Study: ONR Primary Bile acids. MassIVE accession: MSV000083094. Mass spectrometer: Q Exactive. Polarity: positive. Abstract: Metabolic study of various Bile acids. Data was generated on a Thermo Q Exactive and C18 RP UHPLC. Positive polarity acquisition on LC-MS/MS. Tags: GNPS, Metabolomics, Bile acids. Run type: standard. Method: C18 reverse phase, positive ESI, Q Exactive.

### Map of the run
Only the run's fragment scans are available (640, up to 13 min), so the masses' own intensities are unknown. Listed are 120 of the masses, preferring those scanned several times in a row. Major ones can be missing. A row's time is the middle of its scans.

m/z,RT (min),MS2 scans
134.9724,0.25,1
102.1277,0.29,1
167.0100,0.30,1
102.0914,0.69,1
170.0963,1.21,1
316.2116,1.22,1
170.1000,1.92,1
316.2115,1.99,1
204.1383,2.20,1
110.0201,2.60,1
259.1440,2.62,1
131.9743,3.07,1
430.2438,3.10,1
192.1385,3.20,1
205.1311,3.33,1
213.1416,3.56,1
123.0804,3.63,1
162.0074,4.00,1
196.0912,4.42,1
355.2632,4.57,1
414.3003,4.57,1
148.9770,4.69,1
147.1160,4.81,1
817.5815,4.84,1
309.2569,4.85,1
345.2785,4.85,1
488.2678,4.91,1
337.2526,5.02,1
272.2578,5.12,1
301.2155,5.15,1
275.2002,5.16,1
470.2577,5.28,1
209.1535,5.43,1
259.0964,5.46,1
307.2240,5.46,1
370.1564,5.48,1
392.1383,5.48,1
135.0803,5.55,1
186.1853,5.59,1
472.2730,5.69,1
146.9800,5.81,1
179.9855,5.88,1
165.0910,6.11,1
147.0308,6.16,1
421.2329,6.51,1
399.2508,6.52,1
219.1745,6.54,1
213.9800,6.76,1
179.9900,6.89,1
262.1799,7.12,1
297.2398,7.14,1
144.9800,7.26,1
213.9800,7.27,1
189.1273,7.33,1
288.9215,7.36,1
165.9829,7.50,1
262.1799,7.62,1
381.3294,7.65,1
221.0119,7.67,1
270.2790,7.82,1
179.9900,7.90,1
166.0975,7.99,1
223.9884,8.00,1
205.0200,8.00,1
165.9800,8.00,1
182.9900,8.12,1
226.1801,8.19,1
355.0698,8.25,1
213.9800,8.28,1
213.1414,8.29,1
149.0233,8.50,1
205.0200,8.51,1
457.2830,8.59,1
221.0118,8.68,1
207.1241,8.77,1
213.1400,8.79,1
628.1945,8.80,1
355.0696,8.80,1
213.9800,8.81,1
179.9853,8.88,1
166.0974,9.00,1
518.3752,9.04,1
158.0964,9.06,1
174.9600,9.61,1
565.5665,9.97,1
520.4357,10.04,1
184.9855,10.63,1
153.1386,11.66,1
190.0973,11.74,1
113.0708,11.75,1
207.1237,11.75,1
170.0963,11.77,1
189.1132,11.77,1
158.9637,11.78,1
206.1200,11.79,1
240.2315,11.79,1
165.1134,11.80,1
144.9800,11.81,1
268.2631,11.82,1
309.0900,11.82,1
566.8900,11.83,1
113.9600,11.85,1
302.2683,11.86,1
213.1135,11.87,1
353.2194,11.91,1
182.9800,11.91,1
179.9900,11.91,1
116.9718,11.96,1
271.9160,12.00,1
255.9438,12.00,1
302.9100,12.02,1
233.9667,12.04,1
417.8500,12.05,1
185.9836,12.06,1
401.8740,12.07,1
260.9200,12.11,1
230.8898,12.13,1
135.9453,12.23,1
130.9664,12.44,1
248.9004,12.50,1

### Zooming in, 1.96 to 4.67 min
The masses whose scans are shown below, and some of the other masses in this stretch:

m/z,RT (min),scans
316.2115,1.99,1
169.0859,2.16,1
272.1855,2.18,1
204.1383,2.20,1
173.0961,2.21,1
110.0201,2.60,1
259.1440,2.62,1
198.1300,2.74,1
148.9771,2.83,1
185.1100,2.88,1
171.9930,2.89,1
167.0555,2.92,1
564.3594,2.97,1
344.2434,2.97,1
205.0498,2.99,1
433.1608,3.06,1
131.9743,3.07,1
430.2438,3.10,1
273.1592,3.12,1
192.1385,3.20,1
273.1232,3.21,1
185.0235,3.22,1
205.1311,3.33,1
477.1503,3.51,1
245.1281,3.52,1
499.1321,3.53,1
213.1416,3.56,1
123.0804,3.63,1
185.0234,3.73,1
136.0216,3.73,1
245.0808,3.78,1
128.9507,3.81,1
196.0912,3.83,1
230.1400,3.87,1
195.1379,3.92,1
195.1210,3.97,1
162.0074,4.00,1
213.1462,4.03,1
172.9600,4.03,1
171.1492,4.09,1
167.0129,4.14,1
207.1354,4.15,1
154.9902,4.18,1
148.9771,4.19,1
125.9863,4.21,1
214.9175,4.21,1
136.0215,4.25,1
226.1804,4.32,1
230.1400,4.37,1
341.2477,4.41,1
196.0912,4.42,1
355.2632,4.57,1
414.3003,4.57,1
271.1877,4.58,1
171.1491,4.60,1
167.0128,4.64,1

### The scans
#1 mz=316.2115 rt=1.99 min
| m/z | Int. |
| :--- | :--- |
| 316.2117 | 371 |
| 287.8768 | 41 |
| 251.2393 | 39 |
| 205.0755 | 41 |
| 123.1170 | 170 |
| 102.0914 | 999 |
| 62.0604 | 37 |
Ion C16H30NO5+, likely [M+H]+ of C16H29NO5; structure open. Likely class: Fatty Acyls.
Possible structures for C16H29NO5 [M+H]+ (probability):
- COC(=O)CCC(=O)OCCN1C(C)(C)CC(O)CC1(C)C, p=10%
- CC1(C)CC(OC(=O)CCCC(=O)O)CC(C)(C)N1CCO (in silico), p=4%
- COC(=O)CCC(=O)OC1CC(C)(C)N(CCO)C(C)(C)C1 (in silico), p=4%
- other, p=82%
Annotated peaks:
- 316.2117: C16H30NO5+ precursor
- 123.1170: C9H15+
- 102.0914: C5H12NO+

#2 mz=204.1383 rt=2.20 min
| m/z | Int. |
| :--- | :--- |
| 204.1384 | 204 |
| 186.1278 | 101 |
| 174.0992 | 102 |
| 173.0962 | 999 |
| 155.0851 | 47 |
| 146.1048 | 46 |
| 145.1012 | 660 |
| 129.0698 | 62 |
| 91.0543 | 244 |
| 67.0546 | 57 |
Likely Deschloroketamine, CNC1(c2ccccc2)CCCCC1=O (C13H17NO, [M+H]+). Likely class: Benzene and substituted derivatives.
Possible structures for C13H17NO [M+H]+ (probability):
- Deschloroketamine, CNC1(c2ccccc2)CCCCC1=O, p=76%
- other, p=24%
Annotated peaks:
- 204.1384: C13H18NO+ precursor
- 186.1278: C13H16N+
- 173.0962: C12H13O+
- 155.0851: C12H11+
- 145.1012: C11H13+
- 129.0698: C10H9+
- 91.0543: C7H7+
- 67.0546: C5H7+

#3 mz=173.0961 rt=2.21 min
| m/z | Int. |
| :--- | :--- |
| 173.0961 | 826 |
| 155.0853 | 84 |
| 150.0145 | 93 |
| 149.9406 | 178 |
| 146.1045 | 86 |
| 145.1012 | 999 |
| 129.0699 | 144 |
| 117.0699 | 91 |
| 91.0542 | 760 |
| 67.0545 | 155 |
The ion is C12H13O+. May be an in-source fragment.
Annotated peaks:
- 173.0961: C12H13O+ precursor
- 155.0853: C12H11+
- 145.1012: C11H13+
- 129.0699: C10H9+
- 117.0699: C9H9+
- 91.0542: C7H7+
- 67.0545: C5H7+

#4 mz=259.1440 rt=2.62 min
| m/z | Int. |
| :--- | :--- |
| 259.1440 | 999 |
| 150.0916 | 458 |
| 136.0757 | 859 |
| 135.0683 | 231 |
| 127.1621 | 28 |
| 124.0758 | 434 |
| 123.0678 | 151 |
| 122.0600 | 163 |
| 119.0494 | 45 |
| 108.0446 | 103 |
Ion C15H19N2O2+, likely [M+H]+ of C15H18N2O2; structure open.
Possible structures for C15H18N2O2 [M+H]+ (probability):
- COc1ccc(NCCNc2ccc(O)cc2)cc1 (in silico), p=7%
- 4-[2-(4-methoxyanilino)ethoxy]aniline, COc1ccc(NCCOc2ccc(N)cc2)cc1, p=4%
- 4-[2-(4-aminophenoxy)ethyl-methylamino]phenol, CN(CCOc1ccc(N)cc1)c1ccc(O)cc1, p=4%
- other, p=85%
Annotated peaks:
- 259.1440: C15H19N2O2+ precursor
- 150.0916: C9H12NO+
- 136.0757: C8H10NO+
- 135.0683: C8H9NO+•
- 124.0758: C7H10NO+
- 123.0678: C7H9NO+•
- 122.0600: C7H8NO+
- 119.0494: C8H7O+
- 108.0446: C6H6NO+

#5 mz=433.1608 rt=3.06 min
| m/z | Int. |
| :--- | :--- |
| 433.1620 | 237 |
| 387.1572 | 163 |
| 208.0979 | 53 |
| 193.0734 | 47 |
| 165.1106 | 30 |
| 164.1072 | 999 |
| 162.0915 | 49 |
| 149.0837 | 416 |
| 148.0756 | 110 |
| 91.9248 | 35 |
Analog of BAPTA (O=C(O)CN(CC(=O)O)c1ccccc1OCCOc1ccccc1N(CC(=O)O)CC(=O)O); mass difference -43.9898, -CO2. Formula C21H24N2O8, [M+H]+. Reads as a carboxyl group missing. Treat the relationship as a lead only.
Annotated peaks:
- 433.1620: C21H25N2O8+ precursor
- 164.1072: C10H14NO+
- 162.0915: C10H12NO+
- 149.0837: C9H11NO+•
- 148.0756: C9H10NO+

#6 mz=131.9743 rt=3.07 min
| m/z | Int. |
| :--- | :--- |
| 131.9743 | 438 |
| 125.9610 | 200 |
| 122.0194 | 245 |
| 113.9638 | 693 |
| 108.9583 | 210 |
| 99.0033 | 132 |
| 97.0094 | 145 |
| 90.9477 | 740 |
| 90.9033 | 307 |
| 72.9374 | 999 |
Reads as inorganic or metal-containing ion.

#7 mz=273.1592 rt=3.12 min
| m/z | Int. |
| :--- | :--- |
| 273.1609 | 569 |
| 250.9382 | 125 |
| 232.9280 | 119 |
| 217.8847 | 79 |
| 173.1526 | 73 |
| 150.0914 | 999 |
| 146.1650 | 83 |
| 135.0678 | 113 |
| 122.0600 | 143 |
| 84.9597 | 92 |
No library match. Candidate ion formulas, none certain: C16H21N2O2+ 0.13.

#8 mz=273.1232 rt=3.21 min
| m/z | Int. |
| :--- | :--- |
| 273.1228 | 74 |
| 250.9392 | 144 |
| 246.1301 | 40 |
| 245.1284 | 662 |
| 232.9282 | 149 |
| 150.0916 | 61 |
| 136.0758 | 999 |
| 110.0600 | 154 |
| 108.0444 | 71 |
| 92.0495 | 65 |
Ion C15H17N2O3+, likely [M+H]+ of C15H16N2O3; structure open.
Annotated peaks:
- 273.1228: C15H17N2O3+ precursor
- 245.1284: C14H17N2O2+
- 150.0916: C9H12NO+
- 136.0758: C8H10NO+
- 110.0600: C6H8NO+
- 108.0444: C6H6NO+
- 92.0495: C6H6N+

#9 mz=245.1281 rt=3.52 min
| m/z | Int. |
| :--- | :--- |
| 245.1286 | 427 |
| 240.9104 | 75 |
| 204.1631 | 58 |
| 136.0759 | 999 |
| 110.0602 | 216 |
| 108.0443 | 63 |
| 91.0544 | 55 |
Ion C14H17N2O2+, likely [M+H]+ of C14H16N2O2; structure open.
Possible structures for C14H16N2O2 [M+H]+ (probability):
- 2-[2-(2-aminophenoxy)ethoxy]aniline, Nc1ccccc1OCCOc1ccccc1N, p=43%
- other, p=57%
Annotated peaks:
- 245.1286: C14H17N2O2+ precursor
- 136.0759: C8H10NO+
- 110.0602: C6H8NO+
- 108.0443: C6H6NO+
- 91.0544: C7H7+

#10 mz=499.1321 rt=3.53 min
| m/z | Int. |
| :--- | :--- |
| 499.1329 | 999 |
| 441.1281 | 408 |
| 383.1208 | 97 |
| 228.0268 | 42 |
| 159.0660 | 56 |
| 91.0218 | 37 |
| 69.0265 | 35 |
[M+Na]+ of C22H24N2O10; best candidate, uncertain: BAPTA, O=C(O)CN(CC(=O)O)c1ccccc1OCCOc1ccccc1N(CC(=O)O)CC(=O)O. Likely class: Carboxylic acids and derivatives.
Possible structures for C22H24N2O10 [M+Na]+ (probability):
- BAPTA, O=C(O)CN(CC(=O)O)c1ccccc1OCCOc1ccccc1N(CC(=O)O)CC(=O)O, p=64%
- COc1cc(-c2ccc(N(CC(=O)O)CC(=O)O)c(OC)c2)ccc1N(CC(=O)O)CC(=O)O, p=9%
- other, p=27%
Annotated peaks:
- 499.1329: C22H24N2NaO10+ precursor
- 383.1208: C18H20N2NaO6+
- 228.0268: C10H7NNaO4+
- 159.0660: C7H11O4+

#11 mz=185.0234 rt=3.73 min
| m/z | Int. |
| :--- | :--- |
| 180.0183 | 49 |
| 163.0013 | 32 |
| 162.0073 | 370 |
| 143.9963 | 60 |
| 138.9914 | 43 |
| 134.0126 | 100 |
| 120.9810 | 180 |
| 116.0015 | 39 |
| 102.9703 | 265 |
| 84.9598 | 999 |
Likely calcium adduct ion: CaC5H9N2O3+.

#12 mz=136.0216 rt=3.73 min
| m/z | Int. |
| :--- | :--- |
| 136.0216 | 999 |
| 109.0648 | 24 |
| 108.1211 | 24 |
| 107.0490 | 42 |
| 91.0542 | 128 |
Tentative composition C7H6NS+.

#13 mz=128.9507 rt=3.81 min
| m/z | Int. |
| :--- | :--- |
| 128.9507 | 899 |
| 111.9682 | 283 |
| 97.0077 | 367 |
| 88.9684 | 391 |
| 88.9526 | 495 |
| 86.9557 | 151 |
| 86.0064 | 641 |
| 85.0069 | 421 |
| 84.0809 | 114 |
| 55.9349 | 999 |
Reads as inorganic or metal-containing ion.

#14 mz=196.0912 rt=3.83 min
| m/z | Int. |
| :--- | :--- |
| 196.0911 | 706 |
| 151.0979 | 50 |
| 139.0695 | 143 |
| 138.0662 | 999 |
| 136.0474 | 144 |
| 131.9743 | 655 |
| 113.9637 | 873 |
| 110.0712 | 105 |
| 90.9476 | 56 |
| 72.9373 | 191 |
Likely iron adduct ion: FeC10H20+.

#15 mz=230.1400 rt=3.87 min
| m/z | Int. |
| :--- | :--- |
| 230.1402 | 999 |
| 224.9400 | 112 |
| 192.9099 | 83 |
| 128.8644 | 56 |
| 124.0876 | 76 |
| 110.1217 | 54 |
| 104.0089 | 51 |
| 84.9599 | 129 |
Reads as inorganic or metal-containing ion. A better scan would help confirm this.

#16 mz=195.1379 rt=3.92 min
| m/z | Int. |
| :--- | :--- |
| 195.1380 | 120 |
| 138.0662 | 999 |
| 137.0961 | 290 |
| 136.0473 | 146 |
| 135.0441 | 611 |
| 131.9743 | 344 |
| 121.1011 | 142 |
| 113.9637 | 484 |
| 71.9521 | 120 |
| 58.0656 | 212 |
Ion C12H19O2+, likely [M+H]+ of C12H18O2; structure open.

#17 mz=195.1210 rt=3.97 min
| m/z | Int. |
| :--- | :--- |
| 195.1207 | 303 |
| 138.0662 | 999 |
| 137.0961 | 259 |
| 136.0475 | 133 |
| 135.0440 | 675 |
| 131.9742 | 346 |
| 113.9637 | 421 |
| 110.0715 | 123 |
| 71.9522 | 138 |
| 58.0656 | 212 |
The ion is C11H16NO2+. What was isolated is the M+1 isotope of that ion.

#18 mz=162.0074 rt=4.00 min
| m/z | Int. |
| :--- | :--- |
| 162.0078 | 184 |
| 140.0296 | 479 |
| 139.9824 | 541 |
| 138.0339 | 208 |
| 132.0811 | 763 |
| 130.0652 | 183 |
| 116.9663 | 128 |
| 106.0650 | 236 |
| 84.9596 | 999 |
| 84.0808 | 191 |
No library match. No confident formula.

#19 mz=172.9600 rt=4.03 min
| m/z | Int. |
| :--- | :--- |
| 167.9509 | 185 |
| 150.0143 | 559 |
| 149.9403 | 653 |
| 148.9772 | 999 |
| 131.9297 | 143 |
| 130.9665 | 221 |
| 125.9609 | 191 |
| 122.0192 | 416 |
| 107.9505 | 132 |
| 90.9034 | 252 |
Reads as inorganic or metal-containing ion.

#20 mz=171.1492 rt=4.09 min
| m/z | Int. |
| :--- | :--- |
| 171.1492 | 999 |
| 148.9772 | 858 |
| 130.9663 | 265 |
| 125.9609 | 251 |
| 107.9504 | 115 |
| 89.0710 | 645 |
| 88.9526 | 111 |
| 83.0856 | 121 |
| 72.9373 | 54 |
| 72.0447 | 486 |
Tentative composition C9H19N2O+.

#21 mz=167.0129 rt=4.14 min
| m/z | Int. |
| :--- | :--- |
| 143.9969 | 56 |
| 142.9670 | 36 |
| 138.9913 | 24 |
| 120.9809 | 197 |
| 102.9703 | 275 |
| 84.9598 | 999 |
Reads as inorganic or metal-containing ion.

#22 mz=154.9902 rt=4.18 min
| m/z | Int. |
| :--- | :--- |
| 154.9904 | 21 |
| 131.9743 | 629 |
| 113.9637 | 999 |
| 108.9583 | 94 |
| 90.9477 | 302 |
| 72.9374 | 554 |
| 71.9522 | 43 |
Reads as inorganic or metal-containing ion.

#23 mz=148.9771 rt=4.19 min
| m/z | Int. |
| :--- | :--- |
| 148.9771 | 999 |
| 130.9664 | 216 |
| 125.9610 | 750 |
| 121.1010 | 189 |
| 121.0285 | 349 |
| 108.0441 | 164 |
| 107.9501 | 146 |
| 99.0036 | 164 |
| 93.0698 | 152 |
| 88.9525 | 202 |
Reads as inorganic or metal-containing ion.

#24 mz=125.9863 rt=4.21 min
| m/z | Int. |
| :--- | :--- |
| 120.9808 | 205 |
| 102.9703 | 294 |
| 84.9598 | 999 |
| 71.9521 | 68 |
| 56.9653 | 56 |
Likely calcium adduct ion: CaC3H4NO2+.

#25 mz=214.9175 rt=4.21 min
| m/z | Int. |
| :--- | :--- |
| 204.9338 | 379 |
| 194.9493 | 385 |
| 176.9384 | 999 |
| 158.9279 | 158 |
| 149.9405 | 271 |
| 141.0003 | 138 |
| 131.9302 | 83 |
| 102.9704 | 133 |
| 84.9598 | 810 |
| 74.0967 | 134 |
Reads as inorganic or metal-containing ion.

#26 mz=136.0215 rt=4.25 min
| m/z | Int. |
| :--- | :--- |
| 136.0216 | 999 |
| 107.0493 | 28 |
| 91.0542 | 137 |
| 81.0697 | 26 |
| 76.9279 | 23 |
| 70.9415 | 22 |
Tentative composition C7H6NS+.

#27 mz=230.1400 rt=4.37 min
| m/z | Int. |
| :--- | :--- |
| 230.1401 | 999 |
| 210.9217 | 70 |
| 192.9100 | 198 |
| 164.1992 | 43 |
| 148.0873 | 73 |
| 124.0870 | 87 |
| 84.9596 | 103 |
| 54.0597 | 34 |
Reads as inorganic or metal-containing ion. A better scan would help confirm this.

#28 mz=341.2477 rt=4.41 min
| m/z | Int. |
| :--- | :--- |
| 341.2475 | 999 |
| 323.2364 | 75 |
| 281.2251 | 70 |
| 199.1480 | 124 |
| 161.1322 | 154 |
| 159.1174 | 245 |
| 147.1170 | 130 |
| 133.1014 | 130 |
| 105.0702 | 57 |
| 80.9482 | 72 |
The ion is C23H33O2+. Likely class: Steroids and steroid derivatives.
Annotated peaks:
- 341.2475: C23H33O2+ precursor
- 323.2364: C23H31O+
- 199.1480: C15H19+
- 161.1322: C12H17+
- 159.1174: C12H15+
- 147.1170: C11H15+
- 133.1014: C10H13+
- 105.0702: C8H9+

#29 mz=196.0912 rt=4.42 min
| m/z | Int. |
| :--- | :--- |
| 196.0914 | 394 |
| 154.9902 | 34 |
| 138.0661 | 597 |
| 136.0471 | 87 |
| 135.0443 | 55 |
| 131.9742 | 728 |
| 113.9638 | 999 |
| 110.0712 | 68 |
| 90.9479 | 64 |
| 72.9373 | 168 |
Likely iron adduct ion: FeC10H20+.

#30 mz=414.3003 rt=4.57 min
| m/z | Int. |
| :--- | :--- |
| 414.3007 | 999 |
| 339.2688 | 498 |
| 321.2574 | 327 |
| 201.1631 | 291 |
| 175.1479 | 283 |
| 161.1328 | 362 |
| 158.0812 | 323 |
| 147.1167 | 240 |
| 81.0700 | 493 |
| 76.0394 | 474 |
C26H43NO5, seen as [M+H-2H2O]+. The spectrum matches Glycoursodeoxycholic acid, CC(CCC(=O)NCC(=O)O)C1CCC2C3C(O)CC4CC(O)CCC4(C)C3CCC12C (MSI level 2). Could also be glycodeoxycholic acid (CC(CCC(=O)NCC(=O)O)C1CCC2C3CCC4CC(O)CCC4(C)C3CC(O)C12C). Compound class: Lipids and lipid-like molecules > Steroids and steroid derivatives.
Annotated peaks:
- 414.3007: C26H40NO3+ precursor
- 339.2688: C24H35O+
- 321.2574: C24H33+
- 201.1631: C15H21+
- 175.1479: C13H19+
- 161.1328: C12H17+
- 158.0812: C7H12NO3+
- 147.1167: C11H15+
- 81.0700: C6H9+
- 76.0394: C2H6NO2+

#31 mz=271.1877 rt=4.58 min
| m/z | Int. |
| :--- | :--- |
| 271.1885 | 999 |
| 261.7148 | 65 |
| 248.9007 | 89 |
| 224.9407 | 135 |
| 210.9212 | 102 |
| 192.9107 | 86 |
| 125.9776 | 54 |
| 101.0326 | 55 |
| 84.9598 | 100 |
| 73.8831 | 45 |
Reads as inorganic or metal-containing ion. A better scan would help confirm this.

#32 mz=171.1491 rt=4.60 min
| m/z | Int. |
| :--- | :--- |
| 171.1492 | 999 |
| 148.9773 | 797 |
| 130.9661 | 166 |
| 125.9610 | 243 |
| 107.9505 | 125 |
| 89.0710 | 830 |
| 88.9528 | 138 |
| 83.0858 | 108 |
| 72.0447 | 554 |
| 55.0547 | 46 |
[M+H]+ of C9H18N2O; best candidate, uncertain: 3-Cyclohexyl-1,1-dimethylurea, CN(C)C(=O)NC1CCCCC1.
Possible structures for C9H18N2O [M+H]+ (probability):
- 3-Cyclohexyl-1,1-dimethylurea, CN(C)C(=O)NC1CCCCC1, p=59%
- other, p=41%
Annotated peaks:
- 171.1492: C9H19N2O+ precursor
- 89.0710: C3H9N2O+
- 83.0858: C6H11+
- 72.0447: C3H6NO+
- 55.0547: C4H7+

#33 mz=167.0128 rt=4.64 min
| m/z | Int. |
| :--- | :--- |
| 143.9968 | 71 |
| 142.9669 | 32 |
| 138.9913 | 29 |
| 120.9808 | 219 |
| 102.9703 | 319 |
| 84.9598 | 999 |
Reads as inorganic or metal-containing ion.

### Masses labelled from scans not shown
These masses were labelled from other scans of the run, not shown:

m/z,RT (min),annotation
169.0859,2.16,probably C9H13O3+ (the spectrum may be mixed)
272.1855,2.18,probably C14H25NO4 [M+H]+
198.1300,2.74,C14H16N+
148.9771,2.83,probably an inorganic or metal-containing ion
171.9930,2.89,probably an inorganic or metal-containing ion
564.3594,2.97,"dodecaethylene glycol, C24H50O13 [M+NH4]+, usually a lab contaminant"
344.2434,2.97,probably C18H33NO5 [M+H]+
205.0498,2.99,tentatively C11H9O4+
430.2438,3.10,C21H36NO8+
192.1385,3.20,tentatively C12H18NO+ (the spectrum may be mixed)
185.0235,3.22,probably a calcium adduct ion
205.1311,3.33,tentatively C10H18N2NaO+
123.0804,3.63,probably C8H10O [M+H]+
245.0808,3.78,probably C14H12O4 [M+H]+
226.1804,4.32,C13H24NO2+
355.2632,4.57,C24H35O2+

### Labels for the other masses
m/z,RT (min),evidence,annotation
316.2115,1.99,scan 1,probably C16H29NO5 [M+H]+
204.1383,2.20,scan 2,"likely Deschloroketamine, C13H17NO [M+H]+"
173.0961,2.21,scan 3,C12H13O+
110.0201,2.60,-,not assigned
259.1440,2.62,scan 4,probably C15H18N2O2 [M+H]+
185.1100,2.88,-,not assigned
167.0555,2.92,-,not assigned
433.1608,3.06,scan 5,probably C21H24N2O8 [M+H]+
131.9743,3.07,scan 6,probably an inorganic or metal-containing ion
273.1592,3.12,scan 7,not assigned
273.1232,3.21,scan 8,probably C15H16N2O3 [M+H]+
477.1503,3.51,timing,probably [M+H]+ of the molecule that gives 499.1321 (tentatively BAPTA)
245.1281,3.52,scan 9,probably C14H16N2O2 [M+H]+
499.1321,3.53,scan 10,"tentatively BAPTA, C22H24N2O10 [M+Na]+"
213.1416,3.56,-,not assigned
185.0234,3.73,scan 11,probably a calcium adduct ion
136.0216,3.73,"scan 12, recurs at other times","tentatively C7H6NS+ (perhaps background, or a peak's tail)"
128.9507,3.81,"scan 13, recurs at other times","probably an inorganic or metal-containing ion (perhaps background, or a peak's tail)"
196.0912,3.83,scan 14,probably an iron adduct ion
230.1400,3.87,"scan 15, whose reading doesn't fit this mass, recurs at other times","not assigned (perhaps background, or a peak's tail)"
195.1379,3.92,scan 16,probably C12H18O2 [M+H]+
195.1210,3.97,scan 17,perhaps an isotope peak of C11H16NO2+
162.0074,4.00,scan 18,not assigned
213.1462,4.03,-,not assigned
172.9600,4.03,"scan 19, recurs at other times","probably an inorganic or metal-containing ion (perhaps background, or a peak's tail)"
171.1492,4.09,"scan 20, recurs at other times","tentatively C9H19N2O+ (perhaps background, or a peak's tail)"
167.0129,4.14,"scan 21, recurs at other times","probably an inorganic or metal-containing ion (perhaps background, or a peak's tail)"
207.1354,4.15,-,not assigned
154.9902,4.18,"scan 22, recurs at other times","probably an inorganic or metal-containing ion (perhaps background, or a peak's tail)"
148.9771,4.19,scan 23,probably an inorganic or metal-containing ion
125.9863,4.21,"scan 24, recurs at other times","probably a calcium adduct ion (perhaps background, or a peak's tail)"
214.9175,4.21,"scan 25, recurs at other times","probably an inorganic or metal-containing ion (perhaps background, or a peak's tail)"
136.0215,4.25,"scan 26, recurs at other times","tentatively C7H6NS+ (perhaps background, or a peak's tail)"
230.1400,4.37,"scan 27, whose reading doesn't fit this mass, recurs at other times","not assigned (perhaps background, or a peak's tail)"
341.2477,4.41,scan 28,C23H33O2+
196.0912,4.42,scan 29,probably an iron adduct ion
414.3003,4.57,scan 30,"putatively Glycoursodeoxycholic acid or an isomer, C26H43NO5 [M+H-2H2O]+"
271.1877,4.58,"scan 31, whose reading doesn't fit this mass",not assigned
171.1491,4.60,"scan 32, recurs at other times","tentatively 3-Cyclohexyl-1,1-dimethylurea, C9H18N2O [M+H]+ (perhaps background, or a peak's tail)"
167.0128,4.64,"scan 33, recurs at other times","probably an inorganic or metal-containing ion (perhaps background, or a peak's tail)"

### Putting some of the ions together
- At 3.53 min, 2 masses probably come from one molecule, tentatively BAPTA (C22H24N2O10): 499.1321 [M+Na]+ and 477.1503 [M+H]+.